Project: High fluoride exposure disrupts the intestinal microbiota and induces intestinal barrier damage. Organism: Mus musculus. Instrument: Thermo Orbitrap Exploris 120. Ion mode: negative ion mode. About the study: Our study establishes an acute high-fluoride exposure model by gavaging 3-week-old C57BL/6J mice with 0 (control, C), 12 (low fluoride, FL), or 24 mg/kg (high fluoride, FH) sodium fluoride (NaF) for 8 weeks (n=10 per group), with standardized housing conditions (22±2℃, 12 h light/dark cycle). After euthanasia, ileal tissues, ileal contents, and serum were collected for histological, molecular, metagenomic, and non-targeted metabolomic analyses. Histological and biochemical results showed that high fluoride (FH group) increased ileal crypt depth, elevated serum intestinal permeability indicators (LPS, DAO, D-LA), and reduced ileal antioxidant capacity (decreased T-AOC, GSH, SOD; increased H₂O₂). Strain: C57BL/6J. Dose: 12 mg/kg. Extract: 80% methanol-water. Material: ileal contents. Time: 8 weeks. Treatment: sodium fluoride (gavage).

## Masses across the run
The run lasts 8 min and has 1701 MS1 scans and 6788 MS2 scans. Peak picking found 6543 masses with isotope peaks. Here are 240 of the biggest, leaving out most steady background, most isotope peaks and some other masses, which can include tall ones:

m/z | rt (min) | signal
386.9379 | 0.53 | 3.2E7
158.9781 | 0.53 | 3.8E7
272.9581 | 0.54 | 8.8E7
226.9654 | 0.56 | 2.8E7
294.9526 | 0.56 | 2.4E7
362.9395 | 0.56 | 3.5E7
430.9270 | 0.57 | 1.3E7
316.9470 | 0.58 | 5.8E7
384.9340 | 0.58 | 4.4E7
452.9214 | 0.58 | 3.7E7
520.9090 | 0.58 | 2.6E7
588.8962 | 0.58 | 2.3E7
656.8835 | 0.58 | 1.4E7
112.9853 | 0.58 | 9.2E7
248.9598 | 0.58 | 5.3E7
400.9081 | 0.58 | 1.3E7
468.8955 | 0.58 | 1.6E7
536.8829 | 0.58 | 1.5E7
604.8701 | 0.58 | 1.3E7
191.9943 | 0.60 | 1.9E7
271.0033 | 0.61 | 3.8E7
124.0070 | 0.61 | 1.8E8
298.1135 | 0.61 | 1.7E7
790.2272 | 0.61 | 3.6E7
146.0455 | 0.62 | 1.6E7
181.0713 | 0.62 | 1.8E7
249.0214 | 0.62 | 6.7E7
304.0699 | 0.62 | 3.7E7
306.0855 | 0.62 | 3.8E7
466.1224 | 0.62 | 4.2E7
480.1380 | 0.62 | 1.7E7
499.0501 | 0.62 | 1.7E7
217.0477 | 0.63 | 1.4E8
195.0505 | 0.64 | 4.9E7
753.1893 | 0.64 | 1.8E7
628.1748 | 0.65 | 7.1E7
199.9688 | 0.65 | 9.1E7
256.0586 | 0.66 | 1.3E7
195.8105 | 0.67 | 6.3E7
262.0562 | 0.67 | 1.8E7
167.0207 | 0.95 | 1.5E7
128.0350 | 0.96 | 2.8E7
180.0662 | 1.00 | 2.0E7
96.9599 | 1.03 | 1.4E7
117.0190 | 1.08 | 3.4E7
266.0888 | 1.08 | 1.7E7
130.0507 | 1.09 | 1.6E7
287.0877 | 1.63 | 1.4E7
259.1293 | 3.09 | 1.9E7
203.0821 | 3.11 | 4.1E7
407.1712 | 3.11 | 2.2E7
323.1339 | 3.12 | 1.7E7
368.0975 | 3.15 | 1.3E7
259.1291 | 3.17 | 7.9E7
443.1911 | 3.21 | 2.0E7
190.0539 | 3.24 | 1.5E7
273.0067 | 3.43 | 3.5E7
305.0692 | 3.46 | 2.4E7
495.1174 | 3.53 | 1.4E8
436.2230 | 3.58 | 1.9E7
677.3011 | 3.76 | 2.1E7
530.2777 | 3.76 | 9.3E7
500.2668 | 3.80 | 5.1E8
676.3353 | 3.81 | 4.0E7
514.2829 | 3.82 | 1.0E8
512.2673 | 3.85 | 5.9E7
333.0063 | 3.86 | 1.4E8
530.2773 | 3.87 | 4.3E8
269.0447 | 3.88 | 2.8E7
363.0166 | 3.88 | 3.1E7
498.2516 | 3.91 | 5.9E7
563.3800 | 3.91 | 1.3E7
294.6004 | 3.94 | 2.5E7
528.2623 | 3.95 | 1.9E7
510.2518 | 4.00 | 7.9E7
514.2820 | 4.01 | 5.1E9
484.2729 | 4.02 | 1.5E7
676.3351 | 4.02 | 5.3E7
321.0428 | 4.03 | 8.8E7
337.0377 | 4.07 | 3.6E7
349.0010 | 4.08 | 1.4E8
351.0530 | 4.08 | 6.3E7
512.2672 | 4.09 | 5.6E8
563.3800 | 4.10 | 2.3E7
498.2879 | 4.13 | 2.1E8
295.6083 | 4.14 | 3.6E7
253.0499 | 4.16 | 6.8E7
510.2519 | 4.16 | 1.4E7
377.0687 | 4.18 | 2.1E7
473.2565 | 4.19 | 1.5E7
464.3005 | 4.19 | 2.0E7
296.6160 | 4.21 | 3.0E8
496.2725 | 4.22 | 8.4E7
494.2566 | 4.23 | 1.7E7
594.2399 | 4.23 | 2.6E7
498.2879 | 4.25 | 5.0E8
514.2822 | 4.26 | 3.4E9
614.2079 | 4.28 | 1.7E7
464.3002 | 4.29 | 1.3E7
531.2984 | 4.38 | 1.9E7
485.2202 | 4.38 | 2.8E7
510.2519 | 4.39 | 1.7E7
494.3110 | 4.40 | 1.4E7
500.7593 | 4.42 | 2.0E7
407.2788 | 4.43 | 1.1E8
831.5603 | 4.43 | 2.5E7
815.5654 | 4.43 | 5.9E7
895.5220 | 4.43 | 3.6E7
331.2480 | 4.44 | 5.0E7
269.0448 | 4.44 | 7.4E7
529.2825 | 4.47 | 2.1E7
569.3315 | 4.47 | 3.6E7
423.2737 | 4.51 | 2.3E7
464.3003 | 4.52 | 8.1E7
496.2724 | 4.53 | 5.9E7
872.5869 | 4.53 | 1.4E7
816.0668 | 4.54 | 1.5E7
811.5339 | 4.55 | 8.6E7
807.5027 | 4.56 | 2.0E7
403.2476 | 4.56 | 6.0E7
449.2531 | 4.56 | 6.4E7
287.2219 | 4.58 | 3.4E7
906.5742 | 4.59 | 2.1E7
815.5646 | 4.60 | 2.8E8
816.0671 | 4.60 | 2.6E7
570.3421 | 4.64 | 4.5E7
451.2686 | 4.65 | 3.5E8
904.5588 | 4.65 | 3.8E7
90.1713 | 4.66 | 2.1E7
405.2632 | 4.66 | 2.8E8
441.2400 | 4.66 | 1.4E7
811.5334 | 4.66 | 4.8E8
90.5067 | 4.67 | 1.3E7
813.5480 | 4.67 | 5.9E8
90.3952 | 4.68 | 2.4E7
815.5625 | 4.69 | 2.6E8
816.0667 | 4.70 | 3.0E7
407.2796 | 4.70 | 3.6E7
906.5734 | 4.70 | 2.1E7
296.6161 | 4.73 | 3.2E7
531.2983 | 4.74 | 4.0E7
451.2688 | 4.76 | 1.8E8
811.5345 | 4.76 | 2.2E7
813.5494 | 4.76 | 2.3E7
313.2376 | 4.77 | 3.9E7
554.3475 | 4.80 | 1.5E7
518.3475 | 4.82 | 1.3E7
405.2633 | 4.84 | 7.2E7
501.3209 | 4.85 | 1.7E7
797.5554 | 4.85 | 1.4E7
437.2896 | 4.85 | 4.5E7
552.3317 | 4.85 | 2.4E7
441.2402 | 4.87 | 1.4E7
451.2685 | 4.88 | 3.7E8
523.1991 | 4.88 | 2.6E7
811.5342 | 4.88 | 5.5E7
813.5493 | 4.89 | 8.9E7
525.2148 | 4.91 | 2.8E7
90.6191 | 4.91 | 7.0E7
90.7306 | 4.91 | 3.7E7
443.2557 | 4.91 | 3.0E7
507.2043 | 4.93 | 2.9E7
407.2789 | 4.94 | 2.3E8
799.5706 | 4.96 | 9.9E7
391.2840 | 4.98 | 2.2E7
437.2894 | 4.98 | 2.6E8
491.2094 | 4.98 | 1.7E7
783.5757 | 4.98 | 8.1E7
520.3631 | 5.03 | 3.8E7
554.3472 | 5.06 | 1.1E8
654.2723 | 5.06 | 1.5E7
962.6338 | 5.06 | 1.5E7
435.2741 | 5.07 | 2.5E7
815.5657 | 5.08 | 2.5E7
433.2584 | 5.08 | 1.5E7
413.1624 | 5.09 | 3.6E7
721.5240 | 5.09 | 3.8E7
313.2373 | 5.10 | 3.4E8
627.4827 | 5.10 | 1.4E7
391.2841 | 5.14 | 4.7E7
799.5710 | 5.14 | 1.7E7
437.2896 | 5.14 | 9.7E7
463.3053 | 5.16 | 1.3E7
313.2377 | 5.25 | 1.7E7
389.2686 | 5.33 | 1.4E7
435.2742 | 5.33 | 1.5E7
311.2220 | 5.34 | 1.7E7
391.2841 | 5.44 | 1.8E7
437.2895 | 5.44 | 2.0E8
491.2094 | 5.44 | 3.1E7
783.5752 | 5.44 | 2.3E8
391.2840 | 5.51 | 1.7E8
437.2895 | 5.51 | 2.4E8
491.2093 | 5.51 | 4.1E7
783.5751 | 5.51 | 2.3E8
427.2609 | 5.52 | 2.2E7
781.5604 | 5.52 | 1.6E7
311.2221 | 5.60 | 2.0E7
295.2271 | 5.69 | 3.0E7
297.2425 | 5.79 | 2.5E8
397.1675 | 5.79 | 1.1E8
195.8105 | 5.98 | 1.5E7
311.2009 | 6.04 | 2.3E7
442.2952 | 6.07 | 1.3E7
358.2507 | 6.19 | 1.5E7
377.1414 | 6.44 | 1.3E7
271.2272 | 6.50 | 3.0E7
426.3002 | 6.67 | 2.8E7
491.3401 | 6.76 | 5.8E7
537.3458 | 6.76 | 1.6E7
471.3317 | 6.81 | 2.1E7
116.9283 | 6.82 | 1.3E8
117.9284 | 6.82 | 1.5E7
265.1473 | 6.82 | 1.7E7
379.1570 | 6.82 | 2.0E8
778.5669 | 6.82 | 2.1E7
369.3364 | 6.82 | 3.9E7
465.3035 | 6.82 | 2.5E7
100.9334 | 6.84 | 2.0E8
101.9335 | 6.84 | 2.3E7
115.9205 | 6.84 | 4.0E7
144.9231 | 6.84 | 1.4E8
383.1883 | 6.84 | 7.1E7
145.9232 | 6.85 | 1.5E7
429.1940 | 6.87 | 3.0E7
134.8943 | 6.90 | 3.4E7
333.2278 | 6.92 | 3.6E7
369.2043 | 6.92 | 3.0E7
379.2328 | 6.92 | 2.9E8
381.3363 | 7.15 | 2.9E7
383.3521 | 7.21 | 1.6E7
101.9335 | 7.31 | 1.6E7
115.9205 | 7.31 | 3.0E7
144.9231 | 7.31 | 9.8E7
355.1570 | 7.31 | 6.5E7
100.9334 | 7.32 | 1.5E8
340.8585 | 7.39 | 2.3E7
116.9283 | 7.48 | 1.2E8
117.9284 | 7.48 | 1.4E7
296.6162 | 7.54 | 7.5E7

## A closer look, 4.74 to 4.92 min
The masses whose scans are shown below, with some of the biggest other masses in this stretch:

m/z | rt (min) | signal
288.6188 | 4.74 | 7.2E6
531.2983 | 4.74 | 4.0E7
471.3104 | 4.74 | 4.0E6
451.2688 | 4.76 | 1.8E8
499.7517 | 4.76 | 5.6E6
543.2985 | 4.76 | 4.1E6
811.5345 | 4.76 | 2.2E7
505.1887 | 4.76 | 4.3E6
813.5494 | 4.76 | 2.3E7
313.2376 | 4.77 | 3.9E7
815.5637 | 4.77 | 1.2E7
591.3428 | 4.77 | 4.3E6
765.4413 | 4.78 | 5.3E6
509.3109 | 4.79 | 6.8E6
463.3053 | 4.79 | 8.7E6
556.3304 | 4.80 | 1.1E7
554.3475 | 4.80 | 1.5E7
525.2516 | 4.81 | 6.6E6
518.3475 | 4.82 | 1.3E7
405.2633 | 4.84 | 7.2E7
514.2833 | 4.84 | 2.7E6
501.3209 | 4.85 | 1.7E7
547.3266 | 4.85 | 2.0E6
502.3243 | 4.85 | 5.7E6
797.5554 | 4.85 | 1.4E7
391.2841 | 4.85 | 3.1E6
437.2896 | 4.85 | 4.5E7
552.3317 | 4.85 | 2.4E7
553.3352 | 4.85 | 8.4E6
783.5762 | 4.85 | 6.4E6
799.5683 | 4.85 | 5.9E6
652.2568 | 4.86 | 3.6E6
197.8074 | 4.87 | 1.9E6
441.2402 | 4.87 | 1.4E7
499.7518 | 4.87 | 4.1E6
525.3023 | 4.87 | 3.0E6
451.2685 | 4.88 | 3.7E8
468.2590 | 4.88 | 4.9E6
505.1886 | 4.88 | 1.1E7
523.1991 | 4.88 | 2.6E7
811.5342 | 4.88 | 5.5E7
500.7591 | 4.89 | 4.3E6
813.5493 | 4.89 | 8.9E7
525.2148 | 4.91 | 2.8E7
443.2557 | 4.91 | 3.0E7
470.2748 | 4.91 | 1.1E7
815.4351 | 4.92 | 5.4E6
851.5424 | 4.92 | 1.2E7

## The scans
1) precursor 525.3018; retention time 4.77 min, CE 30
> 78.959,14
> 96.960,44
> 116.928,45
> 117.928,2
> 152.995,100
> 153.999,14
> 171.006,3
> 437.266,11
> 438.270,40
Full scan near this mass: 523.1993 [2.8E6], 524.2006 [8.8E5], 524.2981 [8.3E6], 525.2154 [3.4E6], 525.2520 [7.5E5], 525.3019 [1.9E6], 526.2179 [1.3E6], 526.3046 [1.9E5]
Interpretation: The ion is C24H47NO9P-. What was isolated is the M+1 isotope of that ion. The spectrum may be mixed.

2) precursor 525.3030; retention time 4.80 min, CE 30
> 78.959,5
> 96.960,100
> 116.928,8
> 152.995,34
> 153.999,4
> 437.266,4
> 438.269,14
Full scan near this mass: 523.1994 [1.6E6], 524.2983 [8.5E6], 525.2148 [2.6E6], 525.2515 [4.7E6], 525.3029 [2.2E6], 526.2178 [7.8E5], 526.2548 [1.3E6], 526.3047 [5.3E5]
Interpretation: The ion is C24H47NO9P-. What was isolated is the M+1 isotope of that ion. The spectrum may be mixed.

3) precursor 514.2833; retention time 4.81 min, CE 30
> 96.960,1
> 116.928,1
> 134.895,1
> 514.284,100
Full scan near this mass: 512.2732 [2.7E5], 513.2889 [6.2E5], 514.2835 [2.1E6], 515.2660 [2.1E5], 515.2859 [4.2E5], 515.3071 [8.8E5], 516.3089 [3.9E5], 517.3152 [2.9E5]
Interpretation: Tentative composition C26H44NO7S-. May be an in-source fragment.

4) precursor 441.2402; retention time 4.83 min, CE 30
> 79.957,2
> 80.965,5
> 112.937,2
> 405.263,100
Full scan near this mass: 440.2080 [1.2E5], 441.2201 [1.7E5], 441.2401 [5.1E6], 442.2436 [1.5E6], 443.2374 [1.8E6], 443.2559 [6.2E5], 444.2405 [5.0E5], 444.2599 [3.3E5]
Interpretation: C24H38ClO5-; most likely C24H38O5 as [M+Cl]-. No structure assigned.
Ranked candidates for C24H38O5 [M+Cl]-:
20% 3-Dehydrocholic acid, CC(CCC(=O)O)C1CCC2C3C(O)CC4CC(=O)CCC4(C)C3CC(O)C12C
80% something else
Annotated peaks:
405.263: C24H37O5-

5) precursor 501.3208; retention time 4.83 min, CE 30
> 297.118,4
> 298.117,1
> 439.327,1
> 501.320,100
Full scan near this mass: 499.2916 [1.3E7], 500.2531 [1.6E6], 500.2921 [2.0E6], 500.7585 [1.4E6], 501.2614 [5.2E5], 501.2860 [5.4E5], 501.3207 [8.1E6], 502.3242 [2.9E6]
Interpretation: Tentative composition C30H45O6-. A better scan would help confirm this.

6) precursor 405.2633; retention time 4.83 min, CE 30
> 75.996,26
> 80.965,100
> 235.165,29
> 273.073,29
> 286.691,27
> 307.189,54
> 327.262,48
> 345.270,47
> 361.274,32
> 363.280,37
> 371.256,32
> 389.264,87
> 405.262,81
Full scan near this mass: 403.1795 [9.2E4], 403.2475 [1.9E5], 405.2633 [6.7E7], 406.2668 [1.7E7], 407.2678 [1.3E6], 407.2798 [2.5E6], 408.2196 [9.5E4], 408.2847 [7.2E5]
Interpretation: The ion is C24H37O5-. A better scan would help confirm this. Much of the strong signal is not assigned to this ion.

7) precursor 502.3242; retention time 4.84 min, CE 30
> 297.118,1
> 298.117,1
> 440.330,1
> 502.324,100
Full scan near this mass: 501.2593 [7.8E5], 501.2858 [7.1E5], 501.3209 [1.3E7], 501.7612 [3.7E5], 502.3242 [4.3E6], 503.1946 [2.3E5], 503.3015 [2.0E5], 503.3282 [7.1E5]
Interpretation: Tentative composition C30H45O6-. What was isolated is the M+1 isotope of that ion.

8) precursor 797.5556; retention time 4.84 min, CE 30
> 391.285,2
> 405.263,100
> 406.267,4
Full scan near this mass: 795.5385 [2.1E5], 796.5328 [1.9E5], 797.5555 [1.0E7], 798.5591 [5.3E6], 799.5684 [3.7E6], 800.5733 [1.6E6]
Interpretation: Tentative composition C48H77O9-.
Annotated peaks:
405.263: C24H37O5-

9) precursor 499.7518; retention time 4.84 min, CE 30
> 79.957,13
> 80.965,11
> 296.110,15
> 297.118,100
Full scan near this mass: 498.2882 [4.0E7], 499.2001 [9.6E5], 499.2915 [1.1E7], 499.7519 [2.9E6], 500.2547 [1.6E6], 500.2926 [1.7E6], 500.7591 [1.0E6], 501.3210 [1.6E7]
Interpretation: Likely multiply charged ion. Another ion of the same compound would help confirm this. The spectrum may be mixed.

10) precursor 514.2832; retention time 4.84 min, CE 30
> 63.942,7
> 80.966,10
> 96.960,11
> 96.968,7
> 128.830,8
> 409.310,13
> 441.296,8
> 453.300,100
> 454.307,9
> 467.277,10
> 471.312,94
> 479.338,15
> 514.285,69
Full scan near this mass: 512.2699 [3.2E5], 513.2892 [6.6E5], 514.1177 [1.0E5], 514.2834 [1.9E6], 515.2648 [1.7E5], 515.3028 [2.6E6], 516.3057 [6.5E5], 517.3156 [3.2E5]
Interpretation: Tentative composition C26H44NO7S-. A better scan would help confirm this. Much of the strong signal is not assigned to this ion.

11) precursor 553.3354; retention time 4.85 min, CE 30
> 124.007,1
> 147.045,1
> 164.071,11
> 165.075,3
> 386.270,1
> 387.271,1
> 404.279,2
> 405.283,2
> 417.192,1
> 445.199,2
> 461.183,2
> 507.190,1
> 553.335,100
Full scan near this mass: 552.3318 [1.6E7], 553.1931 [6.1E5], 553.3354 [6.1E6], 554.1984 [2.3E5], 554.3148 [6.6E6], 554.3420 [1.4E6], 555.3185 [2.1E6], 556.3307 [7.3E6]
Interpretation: C33H46NO6-; most likely C33H47NO6 as [M-H]-. No structure assigned. Likely class: Steroids and steroid derivatives. What was isolated is the M+1 isotope of that ion.

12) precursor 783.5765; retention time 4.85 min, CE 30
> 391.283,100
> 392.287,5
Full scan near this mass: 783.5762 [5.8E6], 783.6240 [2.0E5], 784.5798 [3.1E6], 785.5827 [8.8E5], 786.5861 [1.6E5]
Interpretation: The ion is C48H79O8-.

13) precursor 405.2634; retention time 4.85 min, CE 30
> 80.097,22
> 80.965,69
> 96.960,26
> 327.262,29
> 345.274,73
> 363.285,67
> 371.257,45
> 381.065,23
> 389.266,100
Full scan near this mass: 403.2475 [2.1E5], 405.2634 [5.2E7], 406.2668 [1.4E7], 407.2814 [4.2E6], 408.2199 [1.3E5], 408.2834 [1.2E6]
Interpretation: Tentative composition C24H37O5-. A better scan would help confirm this. Much of the strong signal is not assigned to this ion.

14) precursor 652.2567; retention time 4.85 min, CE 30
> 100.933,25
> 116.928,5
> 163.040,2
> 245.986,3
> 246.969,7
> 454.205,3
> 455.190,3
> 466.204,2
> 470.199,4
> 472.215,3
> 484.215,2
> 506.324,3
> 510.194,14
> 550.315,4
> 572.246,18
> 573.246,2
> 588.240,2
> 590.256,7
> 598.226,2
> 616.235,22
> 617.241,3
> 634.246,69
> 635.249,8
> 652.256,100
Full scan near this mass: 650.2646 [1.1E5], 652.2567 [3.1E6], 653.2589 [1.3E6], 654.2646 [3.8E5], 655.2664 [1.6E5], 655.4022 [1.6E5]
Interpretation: Precursor loses H2O to 634.246, 2 H2O to 616.235. No confident formula. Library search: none.

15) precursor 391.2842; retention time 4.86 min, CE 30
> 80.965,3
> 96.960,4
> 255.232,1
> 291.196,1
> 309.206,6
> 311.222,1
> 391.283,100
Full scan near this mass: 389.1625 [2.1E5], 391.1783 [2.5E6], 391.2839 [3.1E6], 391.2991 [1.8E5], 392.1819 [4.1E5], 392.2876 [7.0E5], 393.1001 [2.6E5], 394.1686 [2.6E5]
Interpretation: Tentative composition C24H39O4-. A better scan would help confirm this.

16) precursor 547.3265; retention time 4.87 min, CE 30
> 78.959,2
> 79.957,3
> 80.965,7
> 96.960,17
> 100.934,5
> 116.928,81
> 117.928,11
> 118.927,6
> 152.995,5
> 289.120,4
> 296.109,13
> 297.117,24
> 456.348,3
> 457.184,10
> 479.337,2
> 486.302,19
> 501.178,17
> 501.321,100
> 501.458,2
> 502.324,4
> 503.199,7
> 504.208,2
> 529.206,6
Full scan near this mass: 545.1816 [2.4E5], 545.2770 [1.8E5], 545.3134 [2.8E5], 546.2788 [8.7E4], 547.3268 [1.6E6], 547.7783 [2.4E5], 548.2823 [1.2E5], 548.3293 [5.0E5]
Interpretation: The ion is C31H47O8-.

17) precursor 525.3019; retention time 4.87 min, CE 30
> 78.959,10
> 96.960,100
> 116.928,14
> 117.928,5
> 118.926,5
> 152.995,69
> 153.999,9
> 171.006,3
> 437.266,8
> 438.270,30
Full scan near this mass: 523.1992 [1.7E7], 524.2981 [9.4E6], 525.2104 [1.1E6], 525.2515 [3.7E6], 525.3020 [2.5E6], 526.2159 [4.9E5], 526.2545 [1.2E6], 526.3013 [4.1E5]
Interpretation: Tentative composition C24H47NO9P-. What was isolated is the M+1 isotope of that ion. The spectrum may be mixed.

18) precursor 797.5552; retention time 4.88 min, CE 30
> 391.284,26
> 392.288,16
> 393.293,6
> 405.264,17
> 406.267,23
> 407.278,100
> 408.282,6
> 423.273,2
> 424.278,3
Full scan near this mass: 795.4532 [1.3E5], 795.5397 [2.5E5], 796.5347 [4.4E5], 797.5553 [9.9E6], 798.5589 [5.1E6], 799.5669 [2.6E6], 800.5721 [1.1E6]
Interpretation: C48H77O9-; most likely C48H78O9 as [M-H]-. No structure assigned.

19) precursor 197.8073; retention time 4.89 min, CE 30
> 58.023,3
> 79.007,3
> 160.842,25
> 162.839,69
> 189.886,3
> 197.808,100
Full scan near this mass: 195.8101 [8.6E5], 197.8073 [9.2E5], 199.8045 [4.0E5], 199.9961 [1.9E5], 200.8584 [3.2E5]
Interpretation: Likely inorganic or metal-containing ion.

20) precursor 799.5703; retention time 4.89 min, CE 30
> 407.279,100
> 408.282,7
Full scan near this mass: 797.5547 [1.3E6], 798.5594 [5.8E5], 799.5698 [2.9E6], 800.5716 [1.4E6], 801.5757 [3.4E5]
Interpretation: Tentative composition C48H79O9-.
Ranked candidates for C48H80O9 [M-H]-:
25% CC(CCC(=O)O)C1CCC(C)C2C(O)CC3CC(OC(=O)CCC(C)C4CCC5C6C(O)CC7CC(O)CCC7(C)C6CC(O)C45C)CCC3(C)C2CC(O)C1
75% something else
Annotated peaks:
407.279: C24H39O5-

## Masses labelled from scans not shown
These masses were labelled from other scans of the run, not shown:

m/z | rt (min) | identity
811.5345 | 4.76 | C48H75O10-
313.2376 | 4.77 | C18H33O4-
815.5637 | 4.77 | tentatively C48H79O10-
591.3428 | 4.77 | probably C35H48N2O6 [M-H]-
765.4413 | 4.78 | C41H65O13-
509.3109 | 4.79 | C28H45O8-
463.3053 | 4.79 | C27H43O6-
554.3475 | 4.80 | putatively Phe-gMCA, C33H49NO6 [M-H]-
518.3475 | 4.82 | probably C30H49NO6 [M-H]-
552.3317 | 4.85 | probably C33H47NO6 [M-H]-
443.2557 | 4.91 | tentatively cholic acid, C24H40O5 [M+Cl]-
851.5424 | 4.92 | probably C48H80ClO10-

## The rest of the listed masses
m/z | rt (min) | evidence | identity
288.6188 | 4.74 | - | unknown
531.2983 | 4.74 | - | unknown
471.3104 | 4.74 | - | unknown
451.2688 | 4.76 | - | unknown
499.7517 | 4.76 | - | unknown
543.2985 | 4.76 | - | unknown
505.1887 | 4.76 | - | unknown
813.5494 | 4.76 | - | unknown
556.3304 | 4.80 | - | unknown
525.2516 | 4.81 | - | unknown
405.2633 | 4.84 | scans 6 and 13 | probably C24H37O5- (the spectrum may be mixed)
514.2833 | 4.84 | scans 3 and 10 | tentatively C26H44NO7S-
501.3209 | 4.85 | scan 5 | tentatively C30H45O6-
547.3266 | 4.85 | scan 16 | probably C31H47O8-
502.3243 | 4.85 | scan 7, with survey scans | probably an isotope peak of 501.3209
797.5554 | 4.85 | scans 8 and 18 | probably C48H78O9 [M-H]-
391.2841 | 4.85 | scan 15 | tentatively C24H39O4-, which with 437.2896 and 783.5762 fits [M-H]- of C24H40O4
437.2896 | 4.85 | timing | probably [M+HCOO]- of the molecule that gives 391.2841 (tentatively C24H40O4)
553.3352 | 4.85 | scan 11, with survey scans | probably an isotope peak of 552.3317
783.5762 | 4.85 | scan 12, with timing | probably [2M-H]- of the molecule that gives 391.2841 (tentatively C24H40O4)
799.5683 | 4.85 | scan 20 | tentatively C48H79O9-
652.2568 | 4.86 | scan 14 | unknown
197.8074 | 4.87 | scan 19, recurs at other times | probably an inorganic or metal-containing ion (perhaps background, or a peak's tail)
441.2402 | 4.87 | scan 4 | probably C24H38O5 [M+Cl]-
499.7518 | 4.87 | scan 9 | probably a multiply charged ion
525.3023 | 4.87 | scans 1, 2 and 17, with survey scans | probably an isotope peak of 524.2982
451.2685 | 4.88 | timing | probably [M+HCOO]- of the molecule that gives 441.2402 (C24H38O5)
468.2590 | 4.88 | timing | probably [M+NO3]- of the molecule that gives 441.2402 (C24H38O5)
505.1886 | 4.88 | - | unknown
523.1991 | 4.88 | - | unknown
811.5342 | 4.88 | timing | probably [2M-H]- of the molecule that gives 441.2402 (C24H38O5)
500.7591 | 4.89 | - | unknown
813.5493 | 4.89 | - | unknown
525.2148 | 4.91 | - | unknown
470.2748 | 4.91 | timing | probably [M+NO3]- of the molecule that gives 443.2557 (tentatively cholic acid)
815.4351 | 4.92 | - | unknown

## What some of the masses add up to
- At 4.85 min, 3 masses probably come from one molecule, C24H40O4: 391.2841 [M-H]-, 437.2896 [M+HCOO]- and 783.5762 [2M-H]-.
- At 4.87 min, 4 masses probably come from one molecule, C24H38O5: 441.2402 [M+Cl]-, 451.2685 [M+HCOO]-, 468.2590 [M+NO3]- and 811.5342 [2M-H]-.
- At 4.91 min, 2 masses probably come from one molecule, tentatively cholic acid (C24H40O5): 443.2557 [M+Cl]- and 470.2748 [M+NO3]-.